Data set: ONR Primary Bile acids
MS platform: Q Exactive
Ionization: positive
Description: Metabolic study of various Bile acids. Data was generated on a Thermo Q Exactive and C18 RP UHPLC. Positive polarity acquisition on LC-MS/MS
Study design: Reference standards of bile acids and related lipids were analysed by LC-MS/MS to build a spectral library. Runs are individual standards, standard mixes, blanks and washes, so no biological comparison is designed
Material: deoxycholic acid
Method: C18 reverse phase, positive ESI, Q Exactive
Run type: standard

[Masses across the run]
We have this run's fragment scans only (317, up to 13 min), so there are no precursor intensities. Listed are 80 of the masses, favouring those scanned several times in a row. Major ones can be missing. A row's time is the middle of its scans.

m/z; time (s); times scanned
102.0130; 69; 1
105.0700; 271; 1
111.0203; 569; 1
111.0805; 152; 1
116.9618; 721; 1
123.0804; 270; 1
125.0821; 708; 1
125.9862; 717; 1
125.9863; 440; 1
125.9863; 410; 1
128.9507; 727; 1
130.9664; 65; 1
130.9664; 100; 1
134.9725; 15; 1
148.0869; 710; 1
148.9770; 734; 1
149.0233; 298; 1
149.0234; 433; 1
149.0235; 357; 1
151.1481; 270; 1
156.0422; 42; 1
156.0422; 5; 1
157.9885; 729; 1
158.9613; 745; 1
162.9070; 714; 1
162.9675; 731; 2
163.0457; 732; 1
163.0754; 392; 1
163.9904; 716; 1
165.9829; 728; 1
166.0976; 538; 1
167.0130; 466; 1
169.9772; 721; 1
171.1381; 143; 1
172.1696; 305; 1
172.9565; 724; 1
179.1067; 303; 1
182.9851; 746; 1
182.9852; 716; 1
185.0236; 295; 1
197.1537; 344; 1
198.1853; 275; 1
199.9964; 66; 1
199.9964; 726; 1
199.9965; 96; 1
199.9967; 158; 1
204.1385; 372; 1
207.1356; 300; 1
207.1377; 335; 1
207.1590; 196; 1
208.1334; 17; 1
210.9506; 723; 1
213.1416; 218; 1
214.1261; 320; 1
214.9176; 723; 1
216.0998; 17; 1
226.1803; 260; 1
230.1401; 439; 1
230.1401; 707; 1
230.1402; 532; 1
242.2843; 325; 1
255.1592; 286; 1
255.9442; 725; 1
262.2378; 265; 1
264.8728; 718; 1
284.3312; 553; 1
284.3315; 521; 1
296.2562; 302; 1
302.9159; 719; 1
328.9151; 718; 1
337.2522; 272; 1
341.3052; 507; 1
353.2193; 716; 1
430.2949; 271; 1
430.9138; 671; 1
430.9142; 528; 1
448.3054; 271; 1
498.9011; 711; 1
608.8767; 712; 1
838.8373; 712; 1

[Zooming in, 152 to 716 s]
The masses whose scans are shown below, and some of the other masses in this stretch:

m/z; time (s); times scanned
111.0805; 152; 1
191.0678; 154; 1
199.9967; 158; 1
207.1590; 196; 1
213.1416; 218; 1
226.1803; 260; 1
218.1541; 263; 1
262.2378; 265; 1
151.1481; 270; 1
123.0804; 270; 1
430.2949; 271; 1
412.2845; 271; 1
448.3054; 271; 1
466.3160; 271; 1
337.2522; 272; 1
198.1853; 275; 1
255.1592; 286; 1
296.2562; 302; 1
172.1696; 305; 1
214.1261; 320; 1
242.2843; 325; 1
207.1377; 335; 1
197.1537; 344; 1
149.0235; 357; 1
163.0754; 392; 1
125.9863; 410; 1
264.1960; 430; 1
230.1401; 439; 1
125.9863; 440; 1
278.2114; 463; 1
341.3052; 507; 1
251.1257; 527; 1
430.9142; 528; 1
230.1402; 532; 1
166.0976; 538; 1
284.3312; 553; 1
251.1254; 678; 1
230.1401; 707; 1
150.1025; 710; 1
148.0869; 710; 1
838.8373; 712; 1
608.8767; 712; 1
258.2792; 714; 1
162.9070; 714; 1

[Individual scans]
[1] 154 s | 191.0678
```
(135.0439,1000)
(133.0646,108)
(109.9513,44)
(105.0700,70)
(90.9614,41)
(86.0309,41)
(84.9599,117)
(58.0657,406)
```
Composition C9H12NaO3+; not identified further. This ion alone may not settle the call. (p = 0.93)

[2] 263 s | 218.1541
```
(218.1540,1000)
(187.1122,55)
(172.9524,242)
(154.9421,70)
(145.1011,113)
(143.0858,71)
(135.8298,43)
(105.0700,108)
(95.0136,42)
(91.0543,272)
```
Fragment formulas: 145.1011 C11H13+, 91.0543 C7H7+. Composition C14H20NO+; not identified further. (p = 0.99)

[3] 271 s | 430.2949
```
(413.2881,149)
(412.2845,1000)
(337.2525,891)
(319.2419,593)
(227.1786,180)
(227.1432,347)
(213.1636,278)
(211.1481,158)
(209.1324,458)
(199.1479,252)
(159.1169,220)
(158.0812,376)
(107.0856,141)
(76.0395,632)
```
Fragment formulas: 412.2845 C26H38NO3+, 337.2525 C24H33O+, 319.2419 C24H31+, 76.0395 C2H6NO2+. Composition C26H40NO4+; not identified further. (p = 1.00) Class: Steroids and steroid derivatives.

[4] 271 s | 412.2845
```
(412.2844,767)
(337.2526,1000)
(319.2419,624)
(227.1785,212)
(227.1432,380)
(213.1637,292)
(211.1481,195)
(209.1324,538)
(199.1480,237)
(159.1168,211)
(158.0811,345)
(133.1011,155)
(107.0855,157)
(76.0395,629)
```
Assigned ions: 337.2526 C24H33O+, 319.2419 C24H31+, 76.0395 C2H6NO2+. Ion C26H38NO3+, likely [M+H-2H2O]+ of C26H41NO5; structure open. (p = 0.90)

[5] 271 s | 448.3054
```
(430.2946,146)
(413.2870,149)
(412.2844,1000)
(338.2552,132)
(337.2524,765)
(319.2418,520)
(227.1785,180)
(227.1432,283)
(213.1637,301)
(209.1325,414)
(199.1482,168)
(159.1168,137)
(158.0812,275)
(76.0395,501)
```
Elutes with scan 4, and the two masses fit one molecule, C26H41NO5, as [M+H-2H2O]+ there and [M+H]+ here. From this scan alone: Neutral losses: H4O2 (two waters) to 412.2844. [M+H-H2O]+, C26H43NO6, CC(CCC(=O)NCC(=O)O)C1CCC2C3C(O)CC4CC(O)CCC4(C)C3CC(O)C12C, glycocholic acid [level 2]

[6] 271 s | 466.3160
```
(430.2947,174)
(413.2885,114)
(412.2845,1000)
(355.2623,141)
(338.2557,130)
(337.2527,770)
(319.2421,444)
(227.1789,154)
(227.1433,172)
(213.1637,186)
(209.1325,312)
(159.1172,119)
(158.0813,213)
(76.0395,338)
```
Comes out with scan 5, and together they fit one molecule, C26H43NO6, as [M+H-H2O]+ there and [M+H]+ here. Peaks explained: 412.2845 C26H38NO3+, 337.2527 C24H33O+, 319.2421 C24H31+, 76.0395 C2H6NO2+. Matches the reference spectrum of glycocholic acid. Formula C26H43NO6, ion [M+H]+, structure OC1CC2CC(O)CCC2(C)C2CC(O)C3(C)C(C(C)CCC(=O)NCC(=O)O)CCC3C12.

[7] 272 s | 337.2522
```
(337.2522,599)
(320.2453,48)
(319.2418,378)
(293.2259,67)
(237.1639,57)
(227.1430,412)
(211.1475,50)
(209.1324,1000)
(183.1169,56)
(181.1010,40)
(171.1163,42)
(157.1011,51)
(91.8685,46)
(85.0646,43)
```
Fragment formulas: 319.2418 C24H31+, 293.2259 C22H29+, 227.1430 C16H19O+, 209.1324 C16H17+. Best ion formula, uncertain: C24H33O+. (p = 0.84)

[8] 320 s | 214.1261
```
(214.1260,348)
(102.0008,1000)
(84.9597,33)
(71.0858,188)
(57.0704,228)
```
Peaks explained: 102.0008 C3H4NOS+, 71.0858 C5H11+, 57.0704 C4H9+. C11H19NOS, seen as [M+H]+; assigned to Octhilinone, CCCCCCCCn1sccc1=O. (p = 0.97).
Chance of each structure for C11H19NOS [M+H]+:
Octhilinone, CCCCCCCCn1sccc1=O 0.97
something else 0.03

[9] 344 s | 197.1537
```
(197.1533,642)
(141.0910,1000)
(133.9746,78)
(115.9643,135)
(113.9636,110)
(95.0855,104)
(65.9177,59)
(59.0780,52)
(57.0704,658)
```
Fragments: 141.0910 C8H13O2+, 95.0855 C7H11+, 57.0704 C4H9+. Ion C12H21O2+, likely [M+H]+ of C12H20O2; structure open. (p = 0.94).
Chance of each structure for C12H20O2 [M+H]+:
2-tert-butyl-5,5-dimethylcyclohexane-1,3-dione, CC1(C)CC(=O)C(C(C)(C)C)C(=O)C1 0.44
5,5-dimethyl-3-(2-methylpropoxy)cyclohex-2-en-1-one, CC(C)COC1=CC(=O)CC(C)(C)C1 0.06
something else 0.50

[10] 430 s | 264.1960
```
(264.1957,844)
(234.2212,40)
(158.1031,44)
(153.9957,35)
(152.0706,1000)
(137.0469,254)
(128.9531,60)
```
Composition C16H26NO2+; not identified further. (p = 0.94).
Chance of each structure for C16H25NO2 [M+H]+:
2-ethylhexyl 4-(methylamino)benzoate, CCCCC(CC)COC(=O)c1ccc(NC)cc1 0.18
something else 0.82

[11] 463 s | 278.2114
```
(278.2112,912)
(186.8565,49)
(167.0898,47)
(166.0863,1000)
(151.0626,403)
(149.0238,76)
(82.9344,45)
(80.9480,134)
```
C17H27NO2, seen as [M+H]+; assigned to 2-Ethylhexyl 4-(dimethylamino)benzoate, CCCCC(CC)COC(=O)c1ccc(N(C)C)cc1. (p = 0.94). Class: Benzene and substituted derivatives.
Chance of each structure for C17H27NO2 [M+H]+:
2-Ethylhexyl 4-(dimethylamino)benzoate, CCCCC(CC)COC(=O)c1ccc(N(C)C)cc1 0.94
something else 0.06

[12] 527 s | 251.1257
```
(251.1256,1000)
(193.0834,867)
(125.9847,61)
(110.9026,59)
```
Composition C12H20NaO4+; not identified further. (p = 0.92)

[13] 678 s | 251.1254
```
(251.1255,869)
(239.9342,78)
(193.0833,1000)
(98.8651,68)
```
Composition C12H20NaO4+; not identified further. (p = 0.93)

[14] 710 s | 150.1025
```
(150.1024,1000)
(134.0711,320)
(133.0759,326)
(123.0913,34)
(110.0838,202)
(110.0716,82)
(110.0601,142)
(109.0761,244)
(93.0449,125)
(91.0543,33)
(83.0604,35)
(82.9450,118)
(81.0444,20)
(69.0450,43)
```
Assigned product ions: 134.0711 C7H8N3+, 133.0759 C8H9N2+. Composition C8H12N3+; not identified further. (p = 1.00)

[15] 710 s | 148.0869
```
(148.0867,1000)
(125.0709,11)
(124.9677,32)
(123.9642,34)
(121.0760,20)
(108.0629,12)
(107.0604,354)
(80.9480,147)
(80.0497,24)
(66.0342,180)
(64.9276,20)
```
Peaks explained: 121.0760 C7H9N2+, 107.0604 C6H7N2+, 80.0497 C5H6N+, 66.0342 C4H4N+. Composition C8H10N3+; not identified further. (p = 1.00)

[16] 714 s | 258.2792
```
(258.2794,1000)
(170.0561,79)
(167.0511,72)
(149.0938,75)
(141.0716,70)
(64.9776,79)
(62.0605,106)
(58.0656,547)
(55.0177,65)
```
Assigned product ions: 62.0605 C2H8NO+, 58.0656 C3H8N+. Composition C16H36NO+; not identified further. (p = 0.96)

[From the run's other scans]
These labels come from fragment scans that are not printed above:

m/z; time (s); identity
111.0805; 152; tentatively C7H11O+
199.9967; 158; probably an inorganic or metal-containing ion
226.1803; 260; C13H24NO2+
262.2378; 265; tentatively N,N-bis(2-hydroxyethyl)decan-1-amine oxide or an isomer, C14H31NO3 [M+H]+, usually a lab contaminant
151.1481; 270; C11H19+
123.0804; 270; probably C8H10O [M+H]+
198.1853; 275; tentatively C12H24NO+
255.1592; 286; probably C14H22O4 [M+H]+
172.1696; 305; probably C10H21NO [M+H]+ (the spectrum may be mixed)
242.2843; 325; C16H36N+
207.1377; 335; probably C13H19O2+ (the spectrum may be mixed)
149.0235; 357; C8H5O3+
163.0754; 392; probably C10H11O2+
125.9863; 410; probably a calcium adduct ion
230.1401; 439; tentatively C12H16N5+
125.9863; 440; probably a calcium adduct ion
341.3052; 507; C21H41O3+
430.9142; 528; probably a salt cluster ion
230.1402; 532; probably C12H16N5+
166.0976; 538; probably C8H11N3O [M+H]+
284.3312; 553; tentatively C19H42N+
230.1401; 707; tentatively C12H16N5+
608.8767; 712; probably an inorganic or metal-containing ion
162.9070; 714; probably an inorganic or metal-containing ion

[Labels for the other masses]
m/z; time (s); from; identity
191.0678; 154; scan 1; probably C9H12NaO3+
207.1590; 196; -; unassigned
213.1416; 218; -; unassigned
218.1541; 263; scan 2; C14H20NO+
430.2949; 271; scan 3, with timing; probably [M+H-2H2O]+ of the molecule that gives 466.3160 (putatively glycocholic acid)
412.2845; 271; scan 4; probably C26H41NO5 [M+H-2H2O]+
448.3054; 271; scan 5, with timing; probably [M+H-H2O]+ of the molecule that gives 466.3160 (putatively glycocholic acid)
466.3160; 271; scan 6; putatively glycocholic acid, C26H43NO6 [M+H]+
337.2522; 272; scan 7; tentatively C24H33O+
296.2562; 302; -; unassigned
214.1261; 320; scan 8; Octhilinone, C11H19NOS [M+H]+, usually a lab contaminant
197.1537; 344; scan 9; probably C12H20O2 [M+H]+
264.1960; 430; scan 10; C16H26NO2+
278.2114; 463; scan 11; 2-Ethylhexyl 4-(dimethylamino)benzoate, C17H27NO2 [M+H]+
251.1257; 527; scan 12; C12H20NaO4+
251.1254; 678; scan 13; C12H20NaO4+
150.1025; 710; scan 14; C8H12N3+
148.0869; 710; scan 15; C8H10N3+
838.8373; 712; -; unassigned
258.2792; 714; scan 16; C16H36NO+

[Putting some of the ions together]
- At 271 s, 3 masses probably come from one molecule, putatively glycocholic acid (C26H43NO6): 466.3160 [M+H]+, 448.3054 [M+H-H2O]+ and 430.2949 [M+H-2H2O]+.